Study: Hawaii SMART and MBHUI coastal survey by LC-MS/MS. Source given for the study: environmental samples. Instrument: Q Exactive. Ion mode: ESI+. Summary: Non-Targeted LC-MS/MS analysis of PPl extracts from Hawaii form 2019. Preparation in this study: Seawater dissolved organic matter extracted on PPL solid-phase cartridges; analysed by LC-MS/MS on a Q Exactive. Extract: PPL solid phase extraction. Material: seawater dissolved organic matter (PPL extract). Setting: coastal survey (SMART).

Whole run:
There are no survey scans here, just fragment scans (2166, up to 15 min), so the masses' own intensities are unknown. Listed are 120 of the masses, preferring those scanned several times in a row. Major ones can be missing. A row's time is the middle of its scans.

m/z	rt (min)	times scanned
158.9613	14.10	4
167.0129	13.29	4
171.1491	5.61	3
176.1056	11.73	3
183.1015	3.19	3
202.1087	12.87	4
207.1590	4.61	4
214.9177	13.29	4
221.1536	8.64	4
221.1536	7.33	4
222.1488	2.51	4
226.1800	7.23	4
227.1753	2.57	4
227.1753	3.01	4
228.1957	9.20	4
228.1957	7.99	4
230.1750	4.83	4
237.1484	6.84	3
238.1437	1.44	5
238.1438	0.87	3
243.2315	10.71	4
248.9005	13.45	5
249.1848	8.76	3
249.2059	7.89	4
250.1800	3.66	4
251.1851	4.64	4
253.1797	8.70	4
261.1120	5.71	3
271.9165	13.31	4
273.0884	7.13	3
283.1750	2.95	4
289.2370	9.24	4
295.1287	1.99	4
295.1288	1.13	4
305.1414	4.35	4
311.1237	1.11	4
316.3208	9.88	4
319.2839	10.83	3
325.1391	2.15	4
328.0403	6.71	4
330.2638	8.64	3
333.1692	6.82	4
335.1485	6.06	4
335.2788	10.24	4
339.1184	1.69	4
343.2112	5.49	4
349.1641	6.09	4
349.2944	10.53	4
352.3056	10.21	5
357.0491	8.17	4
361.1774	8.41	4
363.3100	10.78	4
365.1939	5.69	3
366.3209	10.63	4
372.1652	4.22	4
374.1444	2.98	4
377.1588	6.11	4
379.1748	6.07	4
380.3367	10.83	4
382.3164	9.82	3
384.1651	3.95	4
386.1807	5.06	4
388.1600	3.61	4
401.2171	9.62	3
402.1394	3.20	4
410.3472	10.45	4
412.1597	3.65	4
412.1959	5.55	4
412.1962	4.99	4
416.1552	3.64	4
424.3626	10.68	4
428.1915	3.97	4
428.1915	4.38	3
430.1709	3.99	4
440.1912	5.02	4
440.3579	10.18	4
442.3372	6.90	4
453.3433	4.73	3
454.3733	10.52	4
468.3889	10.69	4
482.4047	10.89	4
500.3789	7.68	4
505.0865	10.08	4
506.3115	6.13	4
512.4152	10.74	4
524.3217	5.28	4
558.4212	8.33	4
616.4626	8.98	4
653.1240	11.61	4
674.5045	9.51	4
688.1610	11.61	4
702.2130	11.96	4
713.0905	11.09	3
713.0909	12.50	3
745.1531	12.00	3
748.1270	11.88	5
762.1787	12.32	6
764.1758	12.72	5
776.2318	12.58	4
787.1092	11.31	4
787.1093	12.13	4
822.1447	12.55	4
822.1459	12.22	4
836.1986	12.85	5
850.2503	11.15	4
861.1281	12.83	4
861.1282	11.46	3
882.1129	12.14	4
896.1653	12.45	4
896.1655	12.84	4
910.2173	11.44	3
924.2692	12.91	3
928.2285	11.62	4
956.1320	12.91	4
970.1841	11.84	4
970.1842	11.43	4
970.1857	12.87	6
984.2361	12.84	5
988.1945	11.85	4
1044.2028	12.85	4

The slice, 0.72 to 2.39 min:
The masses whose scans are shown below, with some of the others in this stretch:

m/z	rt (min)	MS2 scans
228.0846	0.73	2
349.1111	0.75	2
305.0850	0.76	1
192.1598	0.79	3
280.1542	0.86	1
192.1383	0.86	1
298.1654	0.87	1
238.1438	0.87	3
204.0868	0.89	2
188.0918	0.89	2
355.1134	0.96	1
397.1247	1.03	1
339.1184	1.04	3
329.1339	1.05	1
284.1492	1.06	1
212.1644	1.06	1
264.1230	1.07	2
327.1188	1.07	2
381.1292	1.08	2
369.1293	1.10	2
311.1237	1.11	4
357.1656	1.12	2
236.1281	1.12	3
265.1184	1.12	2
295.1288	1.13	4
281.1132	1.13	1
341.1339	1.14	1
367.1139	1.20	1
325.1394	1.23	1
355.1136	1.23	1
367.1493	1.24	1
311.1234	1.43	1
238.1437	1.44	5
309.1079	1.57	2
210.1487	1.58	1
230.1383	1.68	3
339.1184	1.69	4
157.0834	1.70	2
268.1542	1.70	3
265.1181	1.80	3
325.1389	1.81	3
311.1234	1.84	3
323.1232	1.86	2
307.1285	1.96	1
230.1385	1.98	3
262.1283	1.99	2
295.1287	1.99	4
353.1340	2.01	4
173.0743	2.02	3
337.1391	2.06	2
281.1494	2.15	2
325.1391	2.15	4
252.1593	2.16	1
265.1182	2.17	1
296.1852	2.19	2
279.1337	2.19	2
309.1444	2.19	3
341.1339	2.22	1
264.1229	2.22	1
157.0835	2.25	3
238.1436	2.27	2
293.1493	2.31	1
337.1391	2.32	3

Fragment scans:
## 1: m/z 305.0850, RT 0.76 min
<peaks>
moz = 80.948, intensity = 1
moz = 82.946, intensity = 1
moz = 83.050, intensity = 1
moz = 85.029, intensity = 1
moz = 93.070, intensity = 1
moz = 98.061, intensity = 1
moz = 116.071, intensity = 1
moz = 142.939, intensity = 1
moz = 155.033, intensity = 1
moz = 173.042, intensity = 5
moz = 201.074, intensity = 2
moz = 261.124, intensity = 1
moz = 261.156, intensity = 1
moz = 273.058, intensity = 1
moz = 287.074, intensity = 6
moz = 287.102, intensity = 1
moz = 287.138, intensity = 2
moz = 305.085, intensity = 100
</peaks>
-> Fragments with one fitting formula: 116.071 C5H10NO2+, 98.061 C5H8NO+, 93.070 C7H9+, 85.029 C4H5O2+, 83.050 C5H7O+.

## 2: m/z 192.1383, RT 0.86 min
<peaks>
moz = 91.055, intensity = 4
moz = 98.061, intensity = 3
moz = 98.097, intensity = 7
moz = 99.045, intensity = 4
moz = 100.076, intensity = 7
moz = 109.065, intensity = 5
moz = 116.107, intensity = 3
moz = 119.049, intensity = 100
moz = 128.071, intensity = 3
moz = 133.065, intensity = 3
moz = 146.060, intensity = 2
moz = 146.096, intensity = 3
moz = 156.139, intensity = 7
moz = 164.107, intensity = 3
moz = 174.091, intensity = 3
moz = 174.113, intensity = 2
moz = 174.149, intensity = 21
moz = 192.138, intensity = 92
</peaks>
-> The ion is C12H18NO+. Estimated probability 1.00.
Assigned peaks:
  192.138 C12H18NO+ (precursor)
  119.049 C8H7O+ (loss of C4H11N)
  109.065 C7H9O+ (loss of C5H9N)
  100.076 C5H10NO+ (loss of C7H8)
  98.097 C6H12N+ (loss of C6H6O)

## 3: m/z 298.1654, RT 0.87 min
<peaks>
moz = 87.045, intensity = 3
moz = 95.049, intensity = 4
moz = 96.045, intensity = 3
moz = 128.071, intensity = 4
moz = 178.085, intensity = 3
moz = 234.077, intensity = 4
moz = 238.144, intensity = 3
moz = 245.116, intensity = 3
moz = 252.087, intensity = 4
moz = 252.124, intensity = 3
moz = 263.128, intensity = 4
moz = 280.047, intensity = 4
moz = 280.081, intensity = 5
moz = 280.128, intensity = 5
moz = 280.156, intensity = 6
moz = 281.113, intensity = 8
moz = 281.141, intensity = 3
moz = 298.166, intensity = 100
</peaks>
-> Best ion formula, uncertain: C15H24NO5+. This ion alone may not settle the call.

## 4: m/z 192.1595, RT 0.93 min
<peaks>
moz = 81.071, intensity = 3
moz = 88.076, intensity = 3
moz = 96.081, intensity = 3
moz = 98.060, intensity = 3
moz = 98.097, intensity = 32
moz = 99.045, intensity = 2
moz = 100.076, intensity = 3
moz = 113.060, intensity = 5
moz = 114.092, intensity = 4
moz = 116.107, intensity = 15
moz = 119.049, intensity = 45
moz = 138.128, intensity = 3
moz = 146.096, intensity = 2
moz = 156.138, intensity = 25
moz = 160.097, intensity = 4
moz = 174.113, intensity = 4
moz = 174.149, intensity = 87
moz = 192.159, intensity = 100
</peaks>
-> [M+H]+ of C9H21NO3; best candidate, uncertain: Triisopropanolamine, CC(O)CN(CC(C)O)CC(C)O. Estimated probability 0.70.
Chance of each structure for C9H21NO3 [M+H]+:
  Triisopropanolamine, CC(O)CN(CC(C)O)CC(C)O (0.70)
  other (0.30)
Assigned peaks:
  192.159 C9H22NO3+ (precursor)
  174.149 C9H20NO2+ (loss of H2O)
  156.138 C9H18NO+ (loss of 2 H2O)
  116.107 C6H14NO+ (loss of C3H8O2)
  114.092 C6H12NO+
  98.097 C6H12N+

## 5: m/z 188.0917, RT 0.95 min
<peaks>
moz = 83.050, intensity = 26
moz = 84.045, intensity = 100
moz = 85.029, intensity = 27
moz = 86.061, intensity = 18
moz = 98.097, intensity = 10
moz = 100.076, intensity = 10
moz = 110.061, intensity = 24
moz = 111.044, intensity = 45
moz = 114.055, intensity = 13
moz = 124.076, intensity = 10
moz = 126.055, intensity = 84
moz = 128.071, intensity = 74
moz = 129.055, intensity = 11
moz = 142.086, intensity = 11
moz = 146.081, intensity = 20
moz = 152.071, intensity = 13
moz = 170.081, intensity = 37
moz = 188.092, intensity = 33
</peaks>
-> The ion is C8H14NO4+. Estimated probability 1.00.
Assigned peaks:
  188.092 C8H14NO4+ (precursor)
  170.081 C8H12NO3+ (loss of H2O)
  152.071 C8H10NO2+ (loss of 2 H2O)
  146.081 C6H12NO3+ (loss of C2H2O)
  142.086 C7H12NO2+ (loss of CH2O2)
  129.055 C6H9O3+ (loss of C2H5NO)
  128.071 C6H10NO2+ (loss of C2H4O2)
  126.055 C6H8NO2+ (loss of C2H6O2)
  124.076 C7H10NO+ (loss of CH2O2 + H2O)
  114.055 C5H8NO2+ (loss of C3H6O2)
  111.044 C6H7O2+ (loss of C2H7NO2)
  110.061 C6H8NO+ (loss of C2H6O3)
  100.076 C5H10NO+ (loss of C3H4O3)
  98.097 C6H12N+ (loss of C2H2O4)
  86.061 C4H8NO+
  85.029 C4H5O2+
  84.045 C4H6NO+
  83.050 C5H7O+

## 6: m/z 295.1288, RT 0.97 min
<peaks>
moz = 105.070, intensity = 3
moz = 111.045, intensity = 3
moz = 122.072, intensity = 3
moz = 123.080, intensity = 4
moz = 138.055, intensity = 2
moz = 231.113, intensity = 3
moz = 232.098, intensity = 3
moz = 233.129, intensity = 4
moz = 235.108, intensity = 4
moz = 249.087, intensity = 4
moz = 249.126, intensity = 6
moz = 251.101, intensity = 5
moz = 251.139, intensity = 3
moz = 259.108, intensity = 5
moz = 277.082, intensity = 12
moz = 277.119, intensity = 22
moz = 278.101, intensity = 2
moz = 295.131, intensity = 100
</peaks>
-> The ion is C14H19N2O5+. Estimated probability 1.00.
Assigned peaks:
  295.131 C14H19N2O5+ (precursor)
  277.119 C14H17N2O4+ (loss of H2O)
  259.108 C14H15N2O3+ (loss of 2 H2O)
  251.139 C13H19N2O3+ (loss of CO2)
  249.087 C12H13N2O4+ (loss of C2H6O)
  235.108 C12H15N2O3+ (loss of C2H4O2)
  233.129 C13H17N2O2+ (loss of CH2O3)
  232.098 C13H14NO3+ (loss of CH5NO2)
  231.113 C13H15N2O2+ (loss of CH2O2 + H2O)
  138.055 C7H8NO2+
  123.080 C8H11O+
  111.045 C6H7O2+
  105.070 C8H9+

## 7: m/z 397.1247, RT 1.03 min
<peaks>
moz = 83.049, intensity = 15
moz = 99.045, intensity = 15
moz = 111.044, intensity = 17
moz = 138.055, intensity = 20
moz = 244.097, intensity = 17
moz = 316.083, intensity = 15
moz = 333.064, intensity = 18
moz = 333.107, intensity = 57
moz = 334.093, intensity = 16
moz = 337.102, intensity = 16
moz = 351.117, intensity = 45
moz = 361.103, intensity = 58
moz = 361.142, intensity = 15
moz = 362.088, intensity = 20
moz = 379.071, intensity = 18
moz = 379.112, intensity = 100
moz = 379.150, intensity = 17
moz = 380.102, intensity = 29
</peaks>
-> Neutral losses: H2O + NH3 to 362.088. Fragments with one fitting formula: 138.055 C7H8NO2+, 111.044 C6H7O2+, 99.045 C5H7O2+, 83.049 C5H7O+.

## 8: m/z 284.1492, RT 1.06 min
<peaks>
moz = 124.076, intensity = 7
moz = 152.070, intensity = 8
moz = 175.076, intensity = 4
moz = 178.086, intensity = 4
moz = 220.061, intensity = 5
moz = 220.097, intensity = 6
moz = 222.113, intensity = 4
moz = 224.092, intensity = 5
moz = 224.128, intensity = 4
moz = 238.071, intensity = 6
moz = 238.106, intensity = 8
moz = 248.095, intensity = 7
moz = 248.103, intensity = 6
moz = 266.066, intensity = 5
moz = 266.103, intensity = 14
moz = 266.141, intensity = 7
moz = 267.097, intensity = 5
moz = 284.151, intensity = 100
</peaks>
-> Best ion formula, uncertain: C14H22NO5+. Estimated probability 0.60.
Chance of each structure for C14H21NO5 [M+H]+:
  Nc1ccc2c(c1)OCCOCCOCCOCCO2 (0.10)
  other (0.90)
Assigned peaks:
  284.151 C14H22NO5+ (precursor)
  224.128 C12H18NO3+ (loss of C2H4O2)
  224.092 C11H14NO4+ (loss of C3H8O)
  222.113 C12H16NO3+ (loss of C2H6O2)
  220.097 C12H14NO3+
  178.086 C10H12NO2+
  175.076 C11H11O2+
  152.070 C8H10NO2+
  124.076 C7H10NO+

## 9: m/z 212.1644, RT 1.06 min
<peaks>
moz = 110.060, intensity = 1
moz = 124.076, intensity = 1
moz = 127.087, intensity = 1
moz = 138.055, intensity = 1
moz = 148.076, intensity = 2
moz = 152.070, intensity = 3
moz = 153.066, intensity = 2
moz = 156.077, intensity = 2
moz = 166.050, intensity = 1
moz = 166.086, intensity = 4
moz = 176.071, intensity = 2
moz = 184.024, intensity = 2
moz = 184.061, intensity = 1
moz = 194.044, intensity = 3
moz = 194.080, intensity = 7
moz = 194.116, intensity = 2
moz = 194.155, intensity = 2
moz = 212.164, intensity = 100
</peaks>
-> Best ion formula, uncertain: C12H22NO2+.

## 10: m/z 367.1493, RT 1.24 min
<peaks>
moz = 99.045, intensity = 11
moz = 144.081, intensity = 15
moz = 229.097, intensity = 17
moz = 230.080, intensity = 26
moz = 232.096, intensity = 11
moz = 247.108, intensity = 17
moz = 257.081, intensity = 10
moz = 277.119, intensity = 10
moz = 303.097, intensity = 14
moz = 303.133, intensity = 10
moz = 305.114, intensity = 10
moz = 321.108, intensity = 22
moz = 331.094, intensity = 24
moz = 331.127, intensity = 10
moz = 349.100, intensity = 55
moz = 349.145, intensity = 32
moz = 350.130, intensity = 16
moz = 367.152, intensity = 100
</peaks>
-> Ion C17H23N2O7+, likely [M+H]+ of C17H22N2O7; structure open.

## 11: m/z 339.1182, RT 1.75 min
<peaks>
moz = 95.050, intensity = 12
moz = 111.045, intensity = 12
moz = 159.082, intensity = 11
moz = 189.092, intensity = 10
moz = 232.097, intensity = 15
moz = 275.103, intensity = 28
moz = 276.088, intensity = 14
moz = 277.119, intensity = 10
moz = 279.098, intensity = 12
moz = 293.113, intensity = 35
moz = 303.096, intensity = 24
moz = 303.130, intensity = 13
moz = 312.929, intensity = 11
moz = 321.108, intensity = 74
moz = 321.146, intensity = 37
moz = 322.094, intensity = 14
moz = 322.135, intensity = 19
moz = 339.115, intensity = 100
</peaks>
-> Neutral losses: NH3 to 322.094, CH2O2 to 293.113, C2H4O2 to 279.098, CH2O2 + H2O to 275.103. Fragments with one fitting formula: 111.045 C6H7O2+, 95.050 C6H7O+.

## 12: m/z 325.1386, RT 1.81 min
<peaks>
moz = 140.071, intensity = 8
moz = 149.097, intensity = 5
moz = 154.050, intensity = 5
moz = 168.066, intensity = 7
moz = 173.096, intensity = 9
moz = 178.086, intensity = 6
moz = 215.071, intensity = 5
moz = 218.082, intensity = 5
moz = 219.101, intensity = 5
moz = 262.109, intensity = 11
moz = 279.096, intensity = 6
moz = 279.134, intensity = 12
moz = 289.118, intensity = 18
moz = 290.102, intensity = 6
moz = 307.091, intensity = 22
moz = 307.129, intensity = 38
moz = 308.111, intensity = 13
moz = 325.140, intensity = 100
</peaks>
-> Best ion formula, uncertain: C15H21N2O6+. Estimated probability 0.84.
Assigned peaks:
  325.140 C15H21N2O6+ (precursor)
  307.129 C15H19N2O5+ (loss of H2O)
  289.118 C15H17N2O4+ (loss of 2 H2O)
  279.134 C14H19N2O4+ (loss of CH2O2)
  262.109 C14H16NO4+ (loss of CH5NO2)
  218.082 C12H12NO3+
  215.071 C13H11O3+
  178.086 C10H12NO2+
  173.096 C12H13O+
  168.066 C8H10NO3+
  154.050 C7H8NO3+
  149.097 C10H13O+
  140.071 C7H10NO2+

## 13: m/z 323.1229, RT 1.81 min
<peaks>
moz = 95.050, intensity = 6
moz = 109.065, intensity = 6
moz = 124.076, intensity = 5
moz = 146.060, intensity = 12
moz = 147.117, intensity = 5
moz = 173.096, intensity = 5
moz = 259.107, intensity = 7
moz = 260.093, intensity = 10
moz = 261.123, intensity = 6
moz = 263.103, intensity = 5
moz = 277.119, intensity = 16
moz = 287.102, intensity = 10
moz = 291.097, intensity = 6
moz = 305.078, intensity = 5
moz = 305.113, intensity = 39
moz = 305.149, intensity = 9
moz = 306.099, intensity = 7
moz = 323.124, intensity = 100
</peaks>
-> Best ion formula, uncertain: C15H19N2O6+. Estimated probability 0.80.
Assigned peaks:
  323.124 C15H19N2O6+ (precursor)
  306.099 C15H16NO6+ (loss of NH3)
  305.113 C15H17N2O5+ (loss of H2O)
  277.119 C14H17N2O4+ (loss of CH2O2)
  263.103 C13H15N2O4+ (loss of C2H4O2)
  261.123 C14H17N2O3+ (loss of CH2O3)
  260.093 C14H14NO4+ (loss of CH5NO2)
  173.096 C12H13O+
  147.117 C11H15+
  146.060 C9H8NO+
  124.076 C7H10NO+
  109.065 C7H9O+
  95.050 C6H7O+

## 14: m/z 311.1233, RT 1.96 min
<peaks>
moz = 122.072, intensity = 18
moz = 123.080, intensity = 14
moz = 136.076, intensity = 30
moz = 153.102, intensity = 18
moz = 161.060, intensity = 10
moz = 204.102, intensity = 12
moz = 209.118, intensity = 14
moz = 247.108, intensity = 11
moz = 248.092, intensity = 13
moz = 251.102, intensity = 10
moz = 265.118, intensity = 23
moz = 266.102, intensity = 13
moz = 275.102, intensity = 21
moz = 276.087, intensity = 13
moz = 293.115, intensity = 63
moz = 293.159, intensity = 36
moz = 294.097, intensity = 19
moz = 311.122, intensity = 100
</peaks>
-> Neutral losses: NH3 to 294.097, H2O to 293.115, 2 H2O to 275.102, CH2O2 to 265.118. Fragments with one fitting formula: 136.076 C8H10NO+, 122.072 C6H8N3+.

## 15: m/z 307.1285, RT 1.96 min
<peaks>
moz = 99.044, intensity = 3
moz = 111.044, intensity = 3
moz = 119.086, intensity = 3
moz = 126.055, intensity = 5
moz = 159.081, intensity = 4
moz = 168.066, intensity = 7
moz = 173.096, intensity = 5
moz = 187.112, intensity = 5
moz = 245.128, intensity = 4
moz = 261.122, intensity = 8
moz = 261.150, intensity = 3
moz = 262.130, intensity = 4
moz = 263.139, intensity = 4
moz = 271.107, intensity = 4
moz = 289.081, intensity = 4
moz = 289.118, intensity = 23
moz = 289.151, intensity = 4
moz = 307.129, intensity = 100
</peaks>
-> Best ion formula, uncertain: C15H19N2O5+. Estimated probability 0.86.
Assigned peaks:
  307.129 C15H19N2O5+ (precursor)
  271.107 C15H15N2O3+ (loss of 2 H2O)
  263.139 C14H19N2O3+ (loss of CO2)
  187.112 C13H15O+
  173.096 C12H13O+
  168.066 C8H10NO3+
  159.081 C11H11O+
  126.055 C6H8NO2+
  119.086 C9H11+
  111.044 C6H7O2+
  99.044 C5H7O2+

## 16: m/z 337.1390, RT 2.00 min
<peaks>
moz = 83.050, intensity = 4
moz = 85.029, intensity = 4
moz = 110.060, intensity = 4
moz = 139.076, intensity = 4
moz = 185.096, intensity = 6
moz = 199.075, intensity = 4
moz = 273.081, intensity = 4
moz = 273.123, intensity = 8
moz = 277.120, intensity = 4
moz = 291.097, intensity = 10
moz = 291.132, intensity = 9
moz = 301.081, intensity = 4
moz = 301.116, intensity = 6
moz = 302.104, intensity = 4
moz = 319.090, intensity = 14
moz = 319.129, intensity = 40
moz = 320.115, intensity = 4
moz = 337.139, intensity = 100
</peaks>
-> Best ion formula, uncertain: C16H21N2O6+. Estimated probability 0.85.
Assigned peaks:
  337.139 C16H21N2O6+ (precursor)
  320.115 C16H18NO6+ (loss of NH3)
  319.129 C16H19N2O5+ (loss of H2O)
  302.104 C16H16NO5+ (loss of H2O + NH3)
  277.120 C14H17N2O4+ (loss of C2H4O2)
  199.075 C13H11O2+
  139.076 C8H11O2+
  110.060 C6H8NO+
  85.029 C4H5O2+
  83.050 C5H7O+

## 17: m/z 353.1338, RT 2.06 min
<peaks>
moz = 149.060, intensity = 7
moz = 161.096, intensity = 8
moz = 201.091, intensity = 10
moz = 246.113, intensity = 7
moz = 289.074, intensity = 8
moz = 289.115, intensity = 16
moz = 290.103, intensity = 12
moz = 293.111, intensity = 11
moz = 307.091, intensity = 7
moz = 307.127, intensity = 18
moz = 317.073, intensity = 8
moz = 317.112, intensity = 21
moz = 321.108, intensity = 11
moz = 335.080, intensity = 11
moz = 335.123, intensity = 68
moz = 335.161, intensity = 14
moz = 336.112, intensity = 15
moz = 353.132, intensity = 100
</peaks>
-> Neutral losses: CH4O to 321.108.

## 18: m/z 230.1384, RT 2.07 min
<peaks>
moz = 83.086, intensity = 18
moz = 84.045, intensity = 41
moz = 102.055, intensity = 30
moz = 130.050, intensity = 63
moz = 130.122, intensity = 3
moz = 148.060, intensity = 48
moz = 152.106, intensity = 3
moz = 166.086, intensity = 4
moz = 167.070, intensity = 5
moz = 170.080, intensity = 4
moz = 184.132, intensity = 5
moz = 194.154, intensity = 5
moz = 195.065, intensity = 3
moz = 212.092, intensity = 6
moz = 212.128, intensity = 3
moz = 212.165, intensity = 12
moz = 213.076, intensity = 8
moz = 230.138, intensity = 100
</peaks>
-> Fragments with one fitting formula: 130.050 C5H8NO3+, 102.055 C4H8NO2+, 84.045 C4H6NO+, 83.086 C6H11+.

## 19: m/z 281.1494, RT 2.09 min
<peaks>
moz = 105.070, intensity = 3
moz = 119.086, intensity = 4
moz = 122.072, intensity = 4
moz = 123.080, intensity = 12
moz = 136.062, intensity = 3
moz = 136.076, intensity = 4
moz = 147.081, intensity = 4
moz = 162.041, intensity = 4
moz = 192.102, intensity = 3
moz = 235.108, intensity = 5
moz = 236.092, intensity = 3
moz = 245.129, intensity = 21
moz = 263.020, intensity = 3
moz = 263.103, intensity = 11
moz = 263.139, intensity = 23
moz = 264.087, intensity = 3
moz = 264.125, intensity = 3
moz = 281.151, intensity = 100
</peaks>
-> Ion C14H21N2O4+, likely [M+H]+ of C14H20N2O4; structure open. Estimated probability 0.83.
Assigned peaks:
  281.151 C14H21N2O4+ (precursor)
  263.139 C14H19N2O3+ (loss of H2O)
  245.129 C14H17N2O2+ (loss of 2 H2O)
  236.092 C12H14NO4+ (loss of C2H7N)
  235.108 C12H15N2O3+ (loss of C2H6O)
  192.102 C11H14NO2+ (loss of C3H7NO2)
  147.081 C10H11O+
  136.076 C8H10NO+
  119.086 C9H11+
  105.070 C8H9+

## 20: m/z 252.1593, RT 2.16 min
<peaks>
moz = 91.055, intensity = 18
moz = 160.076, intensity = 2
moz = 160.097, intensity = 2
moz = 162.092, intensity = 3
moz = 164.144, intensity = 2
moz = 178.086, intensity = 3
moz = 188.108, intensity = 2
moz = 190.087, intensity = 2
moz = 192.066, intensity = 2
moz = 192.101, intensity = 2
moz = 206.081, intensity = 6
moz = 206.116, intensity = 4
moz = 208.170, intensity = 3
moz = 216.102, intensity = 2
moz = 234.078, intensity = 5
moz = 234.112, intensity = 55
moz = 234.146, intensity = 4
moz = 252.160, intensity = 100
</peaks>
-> Best ion formula, uncertain: C14H22NO3+.

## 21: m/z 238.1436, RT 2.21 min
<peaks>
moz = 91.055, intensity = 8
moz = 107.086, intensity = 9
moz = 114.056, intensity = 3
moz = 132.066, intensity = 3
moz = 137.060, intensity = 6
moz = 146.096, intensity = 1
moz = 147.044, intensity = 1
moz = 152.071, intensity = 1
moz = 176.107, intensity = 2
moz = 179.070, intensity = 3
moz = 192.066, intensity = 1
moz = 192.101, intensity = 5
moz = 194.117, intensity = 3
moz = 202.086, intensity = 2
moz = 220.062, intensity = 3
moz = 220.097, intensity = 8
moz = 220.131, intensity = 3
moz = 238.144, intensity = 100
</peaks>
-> Best ion formula, uncertain: C13H20NO3+. Estimated probability 0.88.
Assigned peaks:
  238.144 C13H20NO3+ (precursor)
  194.117 C11H16NO2+ (loss of C2H4O)
  176.107 C11H14NO+ (loss of C2H6O2)
  152.071 C8H10NO2+ (loss of C5H10O)
  146.096 C10H12N+ (loss of C3H8O3)
  137.060 C8H9O2+
  132.066 C5H10NO3+
  114.056 C5H8NO2+
  107.086 C8H11+
  91.055 C7H7+

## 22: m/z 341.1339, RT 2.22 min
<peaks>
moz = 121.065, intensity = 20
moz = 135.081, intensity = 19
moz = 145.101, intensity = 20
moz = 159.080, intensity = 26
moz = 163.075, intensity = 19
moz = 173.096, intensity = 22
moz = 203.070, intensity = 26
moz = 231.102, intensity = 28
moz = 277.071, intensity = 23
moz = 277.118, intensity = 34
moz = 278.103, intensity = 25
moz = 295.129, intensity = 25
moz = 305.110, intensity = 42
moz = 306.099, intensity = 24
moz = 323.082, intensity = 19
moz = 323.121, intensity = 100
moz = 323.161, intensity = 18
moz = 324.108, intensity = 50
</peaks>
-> Neutral losses: NH3 to 324.108, H2O + NH3 to 306.099, CH2O2 to 295.129. Fragments with one fitting formula: 145.101 C11H13+, 135.081 C9H11O+, 121.065 C8H9O+.

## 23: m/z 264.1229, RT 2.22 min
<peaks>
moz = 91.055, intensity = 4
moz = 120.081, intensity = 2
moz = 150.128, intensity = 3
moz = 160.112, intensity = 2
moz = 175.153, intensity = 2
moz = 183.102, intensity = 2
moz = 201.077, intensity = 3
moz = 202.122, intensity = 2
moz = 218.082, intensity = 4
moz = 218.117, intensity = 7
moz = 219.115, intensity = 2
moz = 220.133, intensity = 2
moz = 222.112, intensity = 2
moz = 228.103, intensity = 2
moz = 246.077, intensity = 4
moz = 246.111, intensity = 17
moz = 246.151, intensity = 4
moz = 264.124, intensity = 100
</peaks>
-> Appears at about the same time as scan 19, and the two masses fit one molecule, C14H20N2O4, as [M+H]+ there and [M+H-NH3]+ here. So this ion is probably C14H18NO4+.

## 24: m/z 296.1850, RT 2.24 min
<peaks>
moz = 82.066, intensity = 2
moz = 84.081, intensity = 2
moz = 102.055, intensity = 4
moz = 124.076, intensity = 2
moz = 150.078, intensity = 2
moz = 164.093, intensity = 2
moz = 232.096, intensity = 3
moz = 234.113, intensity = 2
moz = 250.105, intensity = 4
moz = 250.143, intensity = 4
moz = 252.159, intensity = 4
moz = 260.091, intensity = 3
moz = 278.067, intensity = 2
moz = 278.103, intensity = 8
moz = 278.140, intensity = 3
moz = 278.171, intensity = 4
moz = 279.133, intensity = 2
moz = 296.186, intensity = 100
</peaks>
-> Best ion formula, uncertain: C16H26NO4+.

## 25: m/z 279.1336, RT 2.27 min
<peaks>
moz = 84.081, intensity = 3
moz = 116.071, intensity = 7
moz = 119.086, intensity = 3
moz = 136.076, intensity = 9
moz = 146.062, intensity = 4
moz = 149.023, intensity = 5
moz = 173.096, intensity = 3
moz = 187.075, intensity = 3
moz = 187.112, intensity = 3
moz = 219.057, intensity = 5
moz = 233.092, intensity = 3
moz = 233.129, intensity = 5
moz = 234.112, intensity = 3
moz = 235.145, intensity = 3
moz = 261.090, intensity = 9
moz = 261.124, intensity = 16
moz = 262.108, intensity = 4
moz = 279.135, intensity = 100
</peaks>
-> Best ion formula, uncertain: C14H19N2O4+. Estimated probability 0.60.
Assigned peaks:
  279.135 C14H19N2O4+ (precursor)
  262.108 C14H16NO4+ (loss of NH3)
  261.124 C14H17N2O3+ (loss of H2O)
  235.145 C13H19N2O2+ (loss of CO2)
  234.112 C13H16NO3+ (loss of CH3NO)
  233.129 C13H17N2O2+ (loss of CH2O2)
  233.092 C12H13N2O3+ (loss of C2H6O)
  187.112 C13H15O+ (loss of CH4N2O3)
  187.075 C12H11O2+ (loss of C2H8N2O2)
  173.096 C12H13O+
  149.023 C8H5O3+
  136.076 C8H10NO+
  119.086 C9H11+
  116.071 C5H10NO2+
  84.081 C5H10N+

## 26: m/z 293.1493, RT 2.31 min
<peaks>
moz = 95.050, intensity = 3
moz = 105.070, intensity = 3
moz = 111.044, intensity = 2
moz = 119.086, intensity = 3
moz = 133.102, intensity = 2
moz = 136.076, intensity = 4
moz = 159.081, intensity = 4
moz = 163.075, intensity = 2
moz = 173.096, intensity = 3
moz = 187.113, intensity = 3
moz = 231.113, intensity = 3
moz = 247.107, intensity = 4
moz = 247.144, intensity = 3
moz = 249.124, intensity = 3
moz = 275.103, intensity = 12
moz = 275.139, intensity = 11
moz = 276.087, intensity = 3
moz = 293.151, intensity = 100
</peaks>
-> Best ion formula, uncertain: C15H21N2O4+. Estimated probability 0.58.
Assigned peaks:
  293.151 C15H21N2O4+ (precursor)
  249.124 C13H17N2O3+ (loss of C2H4O)
  247.144 C14H19N2O2+ (loss of CH2O2)
  231.113 C13H15N2O2+ (loss of C2H6O2)
  187.113 C13H15O+
  173.096 C12H13O+
  163.075 C10H11O2+
  159.081 C11H11O+
  136.076 C8H10NO+
  133.102 C10H13+
  119.086 C9H11+
  111.044 C6H7O2+
  105.070 C8H9+
  95.050 C6H7O+

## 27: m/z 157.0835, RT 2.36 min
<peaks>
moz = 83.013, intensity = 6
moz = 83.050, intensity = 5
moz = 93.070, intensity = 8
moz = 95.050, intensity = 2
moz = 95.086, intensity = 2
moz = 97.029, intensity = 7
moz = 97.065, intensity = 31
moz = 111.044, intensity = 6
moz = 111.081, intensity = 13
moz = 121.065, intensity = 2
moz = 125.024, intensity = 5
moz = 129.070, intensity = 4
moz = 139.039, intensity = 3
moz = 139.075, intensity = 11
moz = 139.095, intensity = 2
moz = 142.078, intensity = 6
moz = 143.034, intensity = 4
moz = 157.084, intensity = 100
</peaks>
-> Fragments with one fitting formula: 111.044 C6H7O2+, 97.029 C5H5O2+, 83.050 C5H7O+, 83.013 C4H3O2+.

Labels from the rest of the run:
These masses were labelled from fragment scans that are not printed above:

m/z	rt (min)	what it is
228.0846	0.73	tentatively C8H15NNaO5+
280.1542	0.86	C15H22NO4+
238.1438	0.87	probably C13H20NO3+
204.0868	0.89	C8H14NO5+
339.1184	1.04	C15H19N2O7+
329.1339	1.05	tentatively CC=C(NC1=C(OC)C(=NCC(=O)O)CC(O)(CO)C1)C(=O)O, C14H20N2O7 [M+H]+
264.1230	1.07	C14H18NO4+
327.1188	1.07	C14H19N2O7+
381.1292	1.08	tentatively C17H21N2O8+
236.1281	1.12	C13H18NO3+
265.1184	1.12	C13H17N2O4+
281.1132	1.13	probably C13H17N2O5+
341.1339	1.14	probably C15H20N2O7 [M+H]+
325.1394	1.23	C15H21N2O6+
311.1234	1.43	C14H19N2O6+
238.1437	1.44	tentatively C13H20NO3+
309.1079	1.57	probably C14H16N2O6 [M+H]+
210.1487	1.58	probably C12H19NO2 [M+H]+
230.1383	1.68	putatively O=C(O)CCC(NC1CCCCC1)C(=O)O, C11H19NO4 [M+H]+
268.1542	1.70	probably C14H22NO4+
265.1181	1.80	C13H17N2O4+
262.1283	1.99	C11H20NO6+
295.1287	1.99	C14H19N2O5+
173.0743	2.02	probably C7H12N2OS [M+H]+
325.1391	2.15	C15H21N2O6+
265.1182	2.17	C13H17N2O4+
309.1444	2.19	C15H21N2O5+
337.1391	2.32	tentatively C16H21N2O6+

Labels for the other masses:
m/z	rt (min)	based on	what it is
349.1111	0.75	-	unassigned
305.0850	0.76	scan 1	unassigned
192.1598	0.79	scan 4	tentatively Triisopropanolamine, C9H21NO3 [M+H]+, usually a lab contaminant
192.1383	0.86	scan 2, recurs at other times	C12H18NO+ (perhaps background, or a peak's tail)
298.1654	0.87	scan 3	tentatively C15H24NO5+
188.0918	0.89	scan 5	C8H14NO4+
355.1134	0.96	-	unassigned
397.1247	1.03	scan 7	unassigned
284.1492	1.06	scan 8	tentatively C14H22NO5+
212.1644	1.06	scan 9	tentatively C12H22NO2+
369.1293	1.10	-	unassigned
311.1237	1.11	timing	probably [M+H-H2O]+ of the molecule that gives 329.1339 (tentatively CC=C(NC1=C(OC)C(=NCC(=O)O)CC(O)(CO)C1)C(=O)O)
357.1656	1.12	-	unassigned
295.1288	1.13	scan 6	C14H19N2O5+
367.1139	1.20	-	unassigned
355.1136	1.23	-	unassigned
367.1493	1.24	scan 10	probably C17H22N2O7 [M+H]+
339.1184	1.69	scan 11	unassigned
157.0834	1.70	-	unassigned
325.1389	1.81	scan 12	tentatively C15H21N2O6+
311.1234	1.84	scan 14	unassigned
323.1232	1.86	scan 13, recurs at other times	tentatively C15H19N2O6+ (perhaps background, or a peak's tail)
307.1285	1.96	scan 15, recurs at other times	tentatively C15H19N2O5+ (perhaps background, or a peak's tail)
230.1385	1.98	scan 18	unassigned
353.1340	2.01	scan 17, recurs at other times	unassigned (perhaps background, or a peak's tail)
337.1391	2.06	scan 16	tentatively C16H21N2O6+
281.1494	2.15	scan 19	probably C14H20N2O4 [M+H]+
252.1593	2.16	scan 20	tentatively C14H22NO3+
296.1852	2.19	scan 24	tentatively C16H26NO4+
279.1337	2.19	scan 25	tentatively C14H19N2O4+
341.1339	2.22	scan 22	unassigned
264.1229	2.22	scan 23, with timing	probably [M+H-NH3]+ of the molecule that gives 281.1494 (C14H20N2O4)
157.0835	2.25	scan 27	unassigned
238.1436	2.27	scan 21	tentatively C13H20NO3+
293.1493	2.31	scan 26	tentatively C15H21N2O4+

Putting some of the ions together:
- At 1.05 min, 2 masses probably come from one molecule, tentatively CC=C(NC1=C(OC)C(=NCC(=O)O)CC(O)(CO)C1)C(=O)O (C14H20N2O7): 329.1339 [M+H]+ and 311.1237 [M+H-H2O]+.
- At 2.15 min, 2 masses probably come from one molecule, C14H20N2O4: 281.1494 [M+H]+ and 264.1229 [M+H-NH3]+.